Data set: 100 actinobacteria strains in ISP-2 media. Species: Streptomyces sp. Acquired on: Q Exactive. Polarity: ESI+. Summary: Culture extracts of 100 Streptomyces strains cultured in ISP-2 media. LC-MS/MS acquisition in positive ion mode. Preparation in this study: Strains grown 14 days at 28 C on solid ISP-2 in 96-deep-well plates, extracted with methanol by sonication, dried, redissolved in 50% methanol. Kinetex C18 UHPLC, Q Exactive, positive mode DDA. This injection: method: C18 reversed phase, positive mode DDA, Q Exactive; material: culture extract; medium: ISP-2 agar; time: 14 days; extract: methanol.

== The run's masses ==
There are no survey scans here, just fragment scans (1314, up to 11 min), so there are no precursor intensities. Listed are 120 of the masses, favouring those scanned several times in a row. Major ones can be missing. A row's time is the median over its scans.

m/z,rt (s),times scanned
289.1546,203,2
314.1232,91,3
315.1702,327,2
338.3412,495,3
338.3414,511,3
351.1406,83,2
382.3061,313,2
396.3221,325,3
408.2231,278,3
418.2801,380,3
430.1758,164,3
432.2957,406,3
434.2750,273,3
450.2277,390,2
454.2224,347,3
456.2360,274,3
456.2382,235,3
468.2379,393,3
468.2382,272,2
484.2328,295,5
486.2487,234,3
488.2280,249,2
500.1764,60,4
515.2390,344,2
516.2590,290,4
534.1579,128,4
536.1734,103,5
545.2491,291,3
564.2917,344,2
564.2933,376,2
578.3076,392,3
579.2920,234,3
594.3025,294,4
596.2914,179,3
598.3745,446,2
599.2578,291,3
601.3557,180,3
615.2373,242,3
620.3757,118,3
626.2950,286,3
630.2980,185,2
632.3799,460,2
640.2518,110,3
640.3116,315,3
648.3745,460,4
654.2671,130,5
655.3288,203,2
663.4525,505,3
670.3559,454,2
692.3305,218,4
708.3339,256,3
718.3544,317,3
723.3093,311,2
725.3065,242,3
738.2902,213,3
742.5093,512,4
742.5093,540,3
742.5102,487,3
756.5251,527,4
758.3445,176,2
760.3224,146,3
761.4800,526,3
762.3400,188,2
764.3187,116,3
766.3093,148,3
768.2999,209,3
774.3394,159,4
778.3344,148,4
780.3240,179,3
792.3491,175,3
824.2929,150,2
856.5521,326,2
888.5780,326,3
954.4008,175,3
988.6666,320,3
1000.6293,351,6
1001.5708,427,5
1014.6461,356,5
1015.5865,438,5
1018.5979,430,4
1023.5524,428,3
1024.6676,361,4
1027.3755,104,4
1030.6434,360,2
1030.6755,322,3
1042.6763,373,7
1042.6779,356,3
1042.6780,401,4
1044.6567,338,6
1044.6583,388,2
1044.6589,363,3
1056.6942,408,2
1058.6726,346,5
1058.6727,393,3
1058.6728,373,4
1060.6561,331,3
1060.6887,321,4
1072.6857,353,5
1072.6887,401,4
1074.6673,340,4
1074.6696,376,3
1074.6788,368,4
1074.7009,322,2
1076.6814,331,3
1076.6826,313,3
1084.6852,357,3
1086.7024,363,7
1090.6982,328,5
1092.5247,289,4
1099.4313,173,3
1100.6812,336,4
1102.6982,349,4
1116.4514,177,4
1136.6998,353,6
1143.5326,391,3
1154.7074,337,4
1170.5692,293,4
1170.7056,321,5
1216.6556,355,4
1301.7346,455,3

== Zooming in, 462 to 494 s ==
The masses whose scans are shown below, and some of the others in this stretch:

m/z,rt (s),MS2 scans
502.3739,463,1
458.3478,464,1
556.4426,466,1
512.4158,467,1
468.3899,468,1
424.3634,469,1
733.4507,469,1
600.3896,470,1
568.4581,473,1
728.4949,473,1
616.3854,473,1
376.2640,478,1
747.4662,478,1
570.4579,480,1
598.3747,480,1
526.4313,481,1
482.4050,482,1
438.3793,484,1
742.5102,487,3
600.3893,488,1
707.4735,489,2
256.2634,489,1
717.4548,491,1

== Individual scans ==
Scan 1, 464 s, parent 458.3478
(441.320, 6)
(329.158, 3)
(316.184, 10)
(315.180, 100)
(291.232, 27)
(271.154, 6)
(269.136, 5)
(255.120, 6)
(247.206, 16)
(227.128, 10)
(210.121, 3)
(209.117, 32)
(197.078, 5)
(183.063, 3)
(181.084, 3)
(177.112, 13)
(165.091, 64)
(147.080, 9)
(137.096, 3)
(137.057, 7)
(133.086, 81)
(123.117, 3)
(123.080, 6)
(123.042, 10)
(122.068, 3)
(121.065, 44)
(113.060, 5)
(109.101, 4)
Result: C25H48NO6+; most likely C25H44O6 as [M+NH4]+. No structure assigned. Confidence 0.98. Class: Benzene and substituted derivatives.
Peak assignments: 441.320 C25H45O6+ (NH3 lost) | 315.180 C16H27O6+ (C9H21N lost) | 271.154 C14H23O5+ (C11H25NO lost) | 247.206 C17H27O+ | 227.128 C12H19O4+ | 209.117 C12H17O3+ | 165.091 C10H13O2+ | 147.080 C10H11O+ | 123.080 C8H11O+ | 121.065 C8H9O+ | 113.060 C6H9O2+ | 109.101 C8H13+
Ranked candidates for C25H44O6 [M+NH4]+: CCCCCCC(C)(C)c1ccc(OCCOCCOCCOCCOCCO)cc1 43% | CCCCCCCCCc1ccc(OCCOCCOCCOCCOCCO)cc1 11% | CCCCCC(C)(CC)c1ccc(OCCOCCOCCOCCOCCO)cc1 4% | CCC(C)CCC(CC)c1ccc(OCCOCCOCCOCCOCCO)cc1 4% | something else 38%

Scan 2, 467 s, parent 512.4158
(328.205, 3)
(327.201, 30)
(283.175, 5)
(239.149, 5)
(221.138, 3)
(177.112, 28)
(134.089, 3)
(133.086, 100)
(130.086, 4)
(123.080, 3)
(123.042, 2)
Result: C26H58NO8+; most likely C26H54O8 as [M+NH4]+. No structure assigned. Confidence 0.96.
Peak assignments: 327.201 C14H31O8+ (C12H27N lost) | 283.175 C12H27O7+ | 239.149 C10H23O6+ | 177.112 C8H17O4+ | 133.086 C6H13O3+
Ranked candidates for C26H54O8 [M+NH4]+: Dodecylheptaglycol, CCCCCCCCCCCCOCCOCCOCCOCCOCCOCCOCCO 38% | CCCCCCCCCCC(C)OCCOCCOCCOCCOCCOCCOCCO (in silico) 4% | CCCCCCCC(CCCC)OCCOCCOCCOCCOCCOCCOCCO 4% | something else 54%

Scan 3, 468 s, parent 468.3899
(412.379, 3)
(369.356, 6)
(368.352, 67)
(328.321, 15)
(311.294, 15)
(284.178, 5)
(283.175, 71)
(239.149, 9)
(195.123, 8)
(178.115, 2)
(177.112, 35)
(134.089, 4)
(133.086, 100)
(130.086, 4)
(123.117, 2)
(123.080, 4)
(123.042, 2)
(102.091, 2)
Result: Composition C24H54NO7+; not identified further. Confidence 0.96.
Peak assignments: 368.352 C23H46NO2+ | 283.175 C12H27O7+ (C12H27N lost) | 239.149 C10H23O6+ | 195.123 C8H19O5+ | 123.080 C8H11O+

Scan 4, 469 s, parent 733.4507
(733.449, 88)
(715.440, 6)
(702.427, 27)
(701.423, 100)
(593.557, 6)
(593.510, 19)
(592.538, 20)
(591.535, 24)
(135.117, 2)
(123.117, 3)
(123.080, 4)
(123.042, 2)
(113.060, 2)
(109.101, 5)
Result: C39H66NaO11+; most likely C39H66O11 as [M+Na]+. No structure assigned. This ion alone may not settle the call. Confidence 0.93.
Peak assignments: 733.449 C39H66NaO11+ (precursor) | 715.440 C39H64NaO10+ (H2O lost) | 701.423 C38H62NaO10+ (CH4O lost) | 123.080 C8H11O+ | 109.101 C8H13+

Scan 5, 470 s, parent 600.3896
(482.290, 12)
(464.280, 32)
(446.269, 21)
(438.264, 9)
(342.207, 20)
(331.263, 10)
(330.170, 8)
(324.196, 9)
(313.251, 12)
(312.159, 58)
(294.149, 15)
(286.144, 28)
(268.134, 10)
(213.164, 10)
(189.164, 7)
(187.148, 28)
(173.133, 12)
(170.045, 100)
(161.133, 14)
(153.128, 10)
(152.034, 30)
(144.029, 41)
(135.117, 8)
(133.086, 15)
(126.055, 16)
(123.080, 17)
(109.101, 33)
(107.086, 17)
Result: C35H54NO7+; most likely C35H53NO7 as [M+H]+. No structure assigned. Confidence 0.84.
Peak assignments: 482.290 C29H40NO5+ (C6H14O2 lost) | 438.264 C27H36NO4+ (C8H18O3 lost) | 342.207 C21H28NO3+ | 331.263 C22H35O2+ | 330.170 C19H24NO4+ | 324.196 C21H26NO2+ | 313.251 C22H33O+ | 312.159 C19H22NO3+ | 294.149 C19H20NO2+ | 286.144 C17H20NO3+ | 268.134 C17H18NO2+ | 213.164 C16H21+ | 189.164 C14H21+ | 187.148 C14H19+ | 173.133 C13H17+ | 170.045 C7H8NO4+ | 161.133 C12H17+ | 153.128 C10H17O+ | 152.034 C7H6NO3+ | 144.029 C5H6NO4+ | 135.117 C10H15+ | 126.055 C6H8NO2+ | 123.080 C8H11O+ | 109.101 C8H13+ | 107.086 C8H11+

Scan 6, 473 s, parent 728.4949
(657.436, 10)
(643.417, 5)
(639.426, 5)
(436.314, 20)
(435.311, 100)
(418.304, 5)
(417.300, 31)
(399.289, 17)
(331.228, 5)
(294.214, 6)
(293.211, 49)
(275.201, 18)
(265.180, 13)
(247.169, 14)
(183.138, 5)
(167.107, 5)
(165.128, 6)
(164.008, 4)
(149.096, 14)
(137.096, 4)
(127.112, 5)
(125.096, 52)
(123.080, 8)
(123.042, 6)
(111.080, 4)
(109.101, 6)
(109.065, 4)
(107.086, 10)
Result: Appears at about the same time as scan 4, and the two masses fit one molecule, C39H66O11, as [M+Na]+ there and [M+NH4]+ here. The ion is then C39H70NO11+.
Peak assignments: 657.436 C39H61O8+ | 643.417 C38H59O8+ | 639.426 C39H59O7+ | 435.311 C26H43O5+ | 417.300 C26H41O4+ | 399.289 C26H39O3+ | 331.228 C21H31O3+ | 293.211 C18H29O3+ | 275.201 C18H27O2+ | 265.180 C16H25O3+ | 247.169 C16H23O2+ | 183.138 C11H19O2+ | 167.107 C10H15O2+ | 165.128 C11H17O+ | 149.096 C10H13O+ | 127.112 C8H15O+ | 125.096 C8H13O+ | 123.080 C8H11O+ | 109.101 C8H13+ | 109.065 C7H9O+ | 107.086 C8H11+
Ranked candidates for C39H66O11 [M+NH4]+: O-Demethylabierixin, CC(=CC(C)C(=O)O)CCC(O)CC1CC(O)C(C)C2(O1)OC(C)(C1CCC(C)(C3OC(C4OC(O)(CO)C(C)CC4C)CC3C)O1)CC2C 16% | CC1CC(C)C(O)(CO)OC1C1CC(C)C(C2(C)CCC(C3(C)CC(C)C4(OC(CC5CCC(C)C(C(C)C(=O)O)O5)CC(O)C4C)O3)O2)O1 (in silico) 5% | something else 79%

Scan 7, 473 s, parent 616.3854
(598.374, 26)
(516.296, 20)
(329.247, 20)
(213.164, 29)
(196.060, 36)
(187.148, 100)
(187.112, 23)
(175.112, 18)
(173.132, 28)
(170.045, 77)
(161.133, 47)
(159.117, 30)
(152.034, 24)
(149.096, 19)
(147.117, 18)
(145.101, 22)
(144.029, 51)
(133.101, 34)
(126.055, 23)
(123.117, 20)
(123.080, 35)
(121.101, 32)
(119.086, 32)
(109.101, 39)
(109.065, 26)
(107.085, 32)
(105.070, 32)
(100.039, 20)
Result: Neutral losses: H2O to 598.374. Candidate ion formulas, none certain: C35H54NO8+ 0.85. The first would be C35H53NO8 as [M+H]+. Assuming C35H54NO8+: assigned product ions: 598.374 C35H52NO7+, 516.296 C29H42NO7+, 329.247 C22H33O2+, 213.164 C16H21+, 196.060 C9H10NO4+, 187.148 C14H19+, 187.112 C13H15O+, 175.112 C12H15O+, 173.132 C13H17+, 170.045 C7H8NO4+, 161.133 C12H17+, 159.117 C12H15+, 152.034 C7H6NO3+, 149.096 C10H13O+, 147.117 C11H15+, 145.101 C11H13+, 144.029 C5H6NO4+, 133.101 C10H13+, 126.055 C6H8NO2+, 123.117 C9H15+, 123.080 C8H11O+, 121.101 C9H13+, 119.086 C9H11+, 109.101 C8H13+, 109.065 C7H9O+, 107.085 C8H11+, 105.070 C8H9+, 100.039 C4H6NO2+.

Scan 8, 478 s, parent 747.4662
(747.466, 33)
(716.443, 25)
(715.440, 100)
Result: Best ion formula, uncertain: C40H68NaO11+. Confidence 0.54.
Peak assignments: 747.466 C40H68NaO11+ (precursor) | 715.440 C39H64NaO10+ (CH4O lost)

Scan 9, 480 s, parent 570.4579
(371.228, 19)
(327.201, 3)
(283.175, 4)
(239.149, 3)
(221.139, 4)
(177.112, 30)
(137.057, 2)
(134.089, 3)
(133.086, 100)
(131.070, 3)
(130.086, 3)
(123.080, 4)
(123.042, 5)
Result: C29H64NO9+; most likely C29H60O9 as [M+NH4]+. No structure assigned. Confidence 0.92.
Peak assignments: 371.228 C16H35O9+ (C13H29N lost) | 283.175 C12H27O7+ | 221.139 C10H21O5+ | 177.112 C8H17O4+ | 133.086 C6H13O3+
Ranked candidates for C29H60O9 [M+NH4]+: CCCCCCCCCCCC(C)OCCOCCOCCOCCOCCOCCOCCOCCO 27% | CCCCCCCCCCCCCOCCOCCOCCOCCOCCOCCOCCOCCO 18% | something else 55%

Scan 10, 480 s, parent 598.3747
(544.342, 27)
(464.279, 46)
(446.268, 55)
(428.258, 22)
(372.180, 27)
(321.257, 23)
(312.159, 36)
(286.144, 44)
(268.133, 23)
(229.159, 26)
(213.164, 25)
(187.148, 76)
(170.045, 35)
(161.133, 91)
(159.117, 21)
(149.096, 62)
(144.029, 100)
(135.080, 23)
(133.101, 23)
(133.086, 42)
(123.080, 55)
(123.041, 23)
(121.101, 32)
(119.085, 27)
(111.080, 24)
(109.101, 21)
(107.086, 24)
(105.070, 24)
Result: Best ion formula, uncertain: C35H52NO7+. Confidence 0.82.
Peak assignments: 544.342 C35H46NO4+ (3 H2O lost) | 464.279 C29H38NO4+ (C6H14O3 lost) | 446.268 C26H38O6+• | 372.180 C21H26NO5+ | 321.257 C24H33+ | 312.159 C19H22NO3+ | 286.144 C17H20NO3+ | 268.133 C17H18NO2+ | 229.159 C16H21O+ | 213.164 C16H21+ | 187.148 C14H19+ | 170.045 C7H8NO4+ | 161.133 C12H17+ | 159.117 C12H15+ | 149.096 C10H13O+ | 144.029 C5H6NO4+ | 135.080 C9H11O+ | 133.101 C10H13+ | 123.080 C8H11O+ | 121.101 C9H13+ | 119.085 C9H11+ | 111.080 C7H11O+ | 109.101 C8H13+ | 107.086 C8H11+ | 105.070 C8H9+

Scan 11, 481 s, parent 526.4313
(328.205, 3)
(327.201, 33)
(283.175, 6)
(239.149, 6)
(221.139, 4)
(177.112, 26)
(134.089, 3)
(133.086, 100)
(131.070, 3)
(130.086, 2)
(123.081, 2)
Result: C27H60NO8+; most likely C27H56O8 as [M+NH4]+. No structure assigned. Confidence 0.98.
Peak assignments: 327.201 C14H31O8+ (C13H29N lost) | 283.175 C12H27O7+ | 239.149 C10H23O6+
Ranked candidates for C27H56O8 [M+NH4]+: CCCCCCCCCCCCCOCCOCCOCCOCCOCCOCCOCCO 17% | CCCCCCCCCCCC(C)OCCOCCOCCOCCOCCOCCOCCO (in silico) 9% | something else 74%

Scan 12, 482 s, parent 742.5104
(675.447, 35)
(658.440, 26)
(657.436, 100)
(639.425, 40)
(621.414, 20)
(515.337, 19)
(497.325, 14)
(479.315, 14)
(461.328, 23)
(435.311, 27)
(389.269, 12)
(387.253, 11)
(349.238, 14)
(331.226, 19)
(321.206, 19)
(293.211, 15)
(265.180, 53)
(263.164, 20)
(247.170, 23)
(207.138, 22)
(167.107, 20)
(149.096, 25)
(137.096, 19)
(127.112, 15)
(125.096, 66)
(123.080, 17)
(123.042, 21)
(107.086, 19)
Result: Tentatively Nigericin, COC1CC(CC2CCC(C)C(C(C)C(=O)O)O2)OC2(OC(C)(C3CCC(C)(C4OC(C5OC(O)(CO)C(C)CC5C)CC4C)O3)CC2C)C1C (C40H68O11, [M+NH4]+). Confidence 0.51.
Peak assignments: 675.447 C39H63O9+ | 657.436 C39H61O8+ | 639.425 C39H59O7+ | 461.328 C28H45O5+ | 435.311 C26H43O5+ | 389.269 C24H37O4+ | 387.253 C24H35O4+ | 349.238 C21H33O4+ | 331.226 C21H31O3+ | 321.206 C19H29O4+ | 293.211 C18H29O3+ | 265.180 C16H25O3+ | 263.164 C16H23O3+ | 247.170 C16H23O2+ | 207.138 C13H19O2+ | 167.107 C10H15O2+ | 149.096 C10H13O+ | 137.096 C9H13O+ | 127.112 C8H15O+ | 125.096 C8H13O+ | 123.080 C8H11O+ | 107.086 C8H11+
Ranked candidates for C40H68O11 [M+NH4]+: Nigericin, COC1CC(CC2CCC(C)C(C(C)C(=O)O)O2)OC2(OC(C)(C3CCC(C)(C4OC(C5OC(O)(CO)C(C)CC5C)CC4C)O3)CC2C)C1C 51% | Abierixin, COC1CC(CC(O)CCC(C)C=C(C)C(=O)O)OC2(OC(C)(C3CCC(C)(C4OC(C5OC(O)(CO)C(C)CC5C)CC4C)O3)CC2C)C1C 14% | something else 35%

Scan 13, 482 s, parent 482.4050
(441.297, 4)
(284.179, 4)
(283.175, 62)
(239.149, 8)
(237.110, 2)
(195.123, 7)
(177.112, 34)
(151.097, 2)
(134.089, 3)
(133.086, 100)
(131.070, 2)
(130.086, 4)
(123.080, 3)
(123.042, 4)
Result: C25H56NO7+; most likely C25H52O7 as [M+NH4]+. No structure assigned. Confidence 0.90. Class: Organooxygen compounds.
Peak assignments: 283.175 C12H27O7+ (C13H29N lost) | 239.149 C10H23O6+ | 195.123 C8H19O5+
Ranked candidates for C25H52O7 [M+NH4]+: CCCCCCCCCCCCCOCCOCCOCCOCCOCCOCCO 24% | CCCCCCCCCCCC(C)OCCOCCOCCOCCOCCOCCO (in silico) 8% | something else 68%

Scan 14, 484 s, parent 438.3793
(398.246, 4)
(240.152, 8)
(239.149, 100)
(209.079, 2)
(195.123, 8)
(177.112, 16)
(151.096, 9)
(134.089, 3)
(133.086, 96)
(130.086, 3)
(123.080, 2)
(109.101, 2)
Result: C23H52NO6+; most likely C23H48O6 as [M+NH4]+. No structure assigned. Confidence 0.92. Class: Organooxygen compounds.
Peak assignments: 239.149 C10H23O6+ (C13H29N lost) | 195.123 C8H19O5+ | 151.096 C6H15O4+
Ranked candidates for C23H48O6 [M+NH4]+: 2-[2-[2-[2-(2-tridecoxyethoxy)ethoxy]ethoxy]ethoxy]ethanol, CCCCCCCCCCCCCOCCOCCOCCOCCOCCO 13% | CCCCCCCCCCCC(C)OCCOCCOCCOCCOCCO (in silico) 12% | something else 75%

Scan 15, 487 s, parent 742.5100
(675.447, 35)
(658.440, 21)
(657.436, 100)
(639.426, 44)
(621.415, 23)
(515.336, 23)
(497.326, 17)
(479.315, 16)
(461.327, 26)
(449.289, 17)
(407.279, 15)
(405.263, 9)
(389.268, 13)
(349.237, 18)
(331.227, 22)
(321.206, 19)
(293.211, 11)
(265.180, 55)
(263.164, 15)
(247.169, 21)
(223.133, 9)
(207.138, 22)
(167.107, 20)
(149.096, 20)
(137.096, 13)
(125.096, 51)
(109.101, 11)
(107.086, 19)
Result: Tentatively Nigericin, COC1CC(CC2CCC(C)C(C(C)C(=O)O)O2)OC2(OC(C)(C3CCC(C)(C4OC(C5OC(O)(CO)C(C)CC5C)CC4C)O3)CC2C)C1C (C40H68O11, [M+NH4]+). Confidence 0.53.
Peak assignments: 675.447 C39H63O9+ | 657.436 C39H61O8+ | 639.426 C39H59O7+ | 461.327 C28H45O5+ | 449.289 C26H41O6+ | 407.279 C24H39O5+ | 405.263 C24H37O5+ | 389.268 C24H37O4+ | 349.237 C21H33O4+ | 331.227 C21H31O3+ | 321.206 C19H29O4+ | 293.211 C18H29O3+ | 265.180 C16H25O3+ | 263.164 C16H23O3+ | 247.169 C16H23O2+ | 223.133 C13H19O3+ | 207.138 C13H19O2+ | 167.107 C10H15O2+ | 149.096 C10H13O+ | 137.096 C9H13O+ | 125.096 C8H13O+ | 109.101 C8H13+ | 107.086 C8H11+
Ranked candidates for C40H68O11 [M+NH4]+: Nigericin, COC1CC(CC2CCC(C)C(C(C)C(=O)O)O2)OC2(OC(C)(C3CCC(C)(C4OC(C5OC(O)(CO)C(C)CC5C)CC4C)O3)CC2C)C1C 53% | Abierixin, COC1CC(CC(O)CCC(C)C=C(C)C(=O)O)OC2(OC(C)(C3CCC(C)(C4OC(C5OC(O)(CO)C(C)CC5C)CC4C)O3)CC2C)C1C 14% | something else 33%

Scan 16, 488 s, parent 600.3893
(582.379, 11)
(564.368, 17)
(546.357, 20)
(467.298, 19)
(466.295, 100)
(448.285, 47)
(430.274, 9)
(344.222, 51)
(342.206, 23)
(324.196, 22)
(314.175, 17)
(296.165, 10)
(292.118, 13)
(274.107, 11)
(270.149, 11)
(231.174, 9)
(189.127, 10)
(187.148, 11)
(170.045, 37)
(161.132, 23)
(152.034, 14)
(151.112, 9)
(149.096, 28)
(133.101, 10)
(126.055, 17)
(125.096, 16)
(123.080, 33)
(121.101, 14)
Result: Best ion formula, uncertain: C35H54NO7+. Confidence 0.79.
Peak assignments: 582.379 C35H52NO6+ (H2O lost) | 564.368 C35H50NO5+ (2 H2O lost) | 546.357 C35H48NO4+ (3 H2O lost) | 466.295 C29H40NO4+ (C6H14O3 lost) | 344.222 C21H30NO3+ | 342.206 C21H28NO3+ | 324.196 C21H26NO2+ | 314.175 C19H24NO3+ | 296.165 C19H22NO2+ | 292.118 C15H18NO5+ | 274.107 C15H16NO4+ | 270.149 C17H20NO2+ | 231.174 C16H23O+ | 189.127 C13H17O+ | 187.148 C14H19+ | 170.045 C7H8NO4+ | 161.132 C12H17+ | 152.034 C7H6NO3+ | 151.112 C10H15O+ | 149.096 C10H13O+ | 133.101 C10H13+ | 126.055 C6H8NO2+ | 125.096 C8H13O+ | 123.080 C8H11O+ | 121.101 C9H13+

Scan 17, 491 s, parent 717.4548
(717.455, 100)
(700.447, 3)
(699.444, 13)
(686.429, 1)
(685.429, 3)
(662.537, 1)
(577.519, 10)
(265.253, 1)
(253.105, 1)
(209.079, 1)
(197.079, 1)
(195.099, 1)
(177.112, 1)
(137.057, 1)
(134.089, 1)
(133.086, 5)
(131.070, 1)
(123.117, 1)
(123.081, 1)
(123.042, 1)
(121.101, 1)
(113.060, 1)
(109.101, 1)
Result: C39H66NaO10+; most likely C39H66O10 as [M+Na]+. No structure assigned. This ion alone may not settle the call. Confidence 0.87.
Peak assignments: 717.455 C39H66NaO10+ (precursor) | 699.444 C39H64NaO9+ (H2O lost) | 685.429 C38H62NaO9+ (CH4O lost) | 265.253 C18H33O+ | 209.079 C9H14NaO4+ | 197.079 C8H14NaO4+ | 195.099 C9H16NaO3+ | 137.057 C6H10NaO2+ | 131.070 C6H11O3+ | 123.117 C9H15+ | 123.081 C8H11O+ | 123.042 C5H8NaO2+ | 121.101 C9H13+ | 113.060 C6H9O2+ | 109.101 C8H13+

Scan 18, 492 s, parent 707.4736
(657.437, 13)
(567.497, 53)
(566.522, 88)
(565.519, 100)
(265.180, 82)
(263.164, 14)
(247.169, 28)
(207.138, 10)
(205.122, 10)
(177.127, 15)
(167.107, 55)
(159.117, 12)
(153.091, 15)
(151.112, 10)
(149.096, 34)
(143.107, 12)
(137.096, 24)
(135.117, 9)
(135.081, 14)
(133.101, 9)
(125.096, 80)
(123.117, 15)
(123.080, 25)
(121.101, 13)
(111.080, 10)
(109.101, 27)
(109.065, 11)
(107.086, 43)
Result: Composition C40H67O10+; not identified further. Confidence 1.00.
Peak assignments: 657.437 C39H61O8+ | 265.180 C16H25O3+ | 263.164 C16H23O3+ | 247.169 C16H23O2+ | 207.138 C13H19O2+ | 205.122 C13H17O2+ | 177.127 C12H17O+ | 167.107 C10H15O2+ | 159.117 C12H15+ | 153.091 C9H13O2+ | 151.112 C10H15O+ | 149.096 C10H13O+ | 143.107 C8H15O2+ | 137.096 C9H13O+ | 135.117 C10H15+ | 135.081 C9H11O+ | 133.101 C10H13+ | 125.096 C8H13O+ | 123.117 C9H15+ | 123.080 C8H11O+ | 121.101 C9H13+ | 111.080 C7H11O+ | 109.101 C8H13+ | 109.065 C7H9O+ | 107.086 C8H11+
Ranked candidates: Nigericin, COC1CC(CC2CCC(C)C(C(C)C(=O)O)O2)OC2(OC(C)(C3CCC(C)(C4OC(C5OC(O)(CO)C(C)CC5C)CC4C)O3)CC2C)C1C as [M+H-H2O]+ 20% | COC1CC(CC2CCC(C)C(C(C)C(=O)O)O2)OC2(OC(C)(C3CCC(C)(C4OC(C5OC(C=O)C(C)CC5C)CC4C)O3)CC2C)C1C as [M+H]+ 8% | Abierixin, COC1CC(CC(O)CCC(C)C=C(C)C(=O)O)OC2(OC(C)(C3CCC(C)(C4OC(C5OC(O)(CO)C(C)CC5C)CC4C)O3)CC2C)C1C as [M+H-H2O]+ 6% | something else 66%

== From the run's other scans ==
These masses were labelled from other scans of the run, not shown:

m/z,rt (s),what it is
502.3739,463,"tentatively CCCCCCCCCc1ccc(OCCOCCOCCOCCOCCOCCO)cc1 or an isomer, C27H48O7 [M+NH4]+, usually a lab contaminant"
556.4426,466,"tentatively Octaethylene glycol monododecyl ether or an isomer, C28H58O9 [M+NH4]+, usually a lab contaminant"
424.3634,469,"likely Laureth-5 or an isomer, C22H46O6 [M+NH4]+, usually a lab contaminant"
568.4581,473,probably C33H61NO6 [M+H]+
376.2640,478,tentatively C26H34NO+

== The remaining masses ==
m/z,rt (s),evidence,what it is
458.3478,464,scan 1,"probably C25H44O6 [M+NH4]+, in a PEG-type series, so probably a contaminant"
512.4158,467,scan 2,probably C26H54O8 [M+NH4]+
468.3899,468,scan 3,C24H54NO7+
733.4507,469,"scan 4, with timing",probably [M+Na]+ of the molecule that gives 728.4949 (C39H66O11)
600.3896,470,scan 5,probably C35H53NO7 [M+H]+
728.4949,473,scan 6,probably C39H66O11 [M+NH4]+
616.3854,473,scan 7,unlabelled
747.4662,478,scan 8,tentatively C40H68NaO11+
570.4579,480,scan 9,probably C29H60O9 [M+NH4]+
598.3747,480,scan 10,tentatively C35H52NO7+
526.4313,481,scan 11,probably C27H56O8 [M+NH4]+
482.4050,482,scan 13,probably C25H52O7 [M+NH4]+
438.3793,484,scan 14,probably C23H48O6 [M+NH4]+
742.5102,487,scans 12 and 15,"tentatively Nigericin, C40H68O11 [M+NH4]+"
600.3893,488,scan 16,tentatively C35H54NO7+
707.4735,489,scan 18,C40H67O10+
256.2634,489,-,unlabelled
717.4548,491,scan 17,probably C39H66O10 [M+Na]+

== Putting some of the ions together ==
- At 473 s, 2 masses probably come from one molecule, C39H66O11: 728.4949 [M+NH4]+ and 733.4507 [M+Na]+.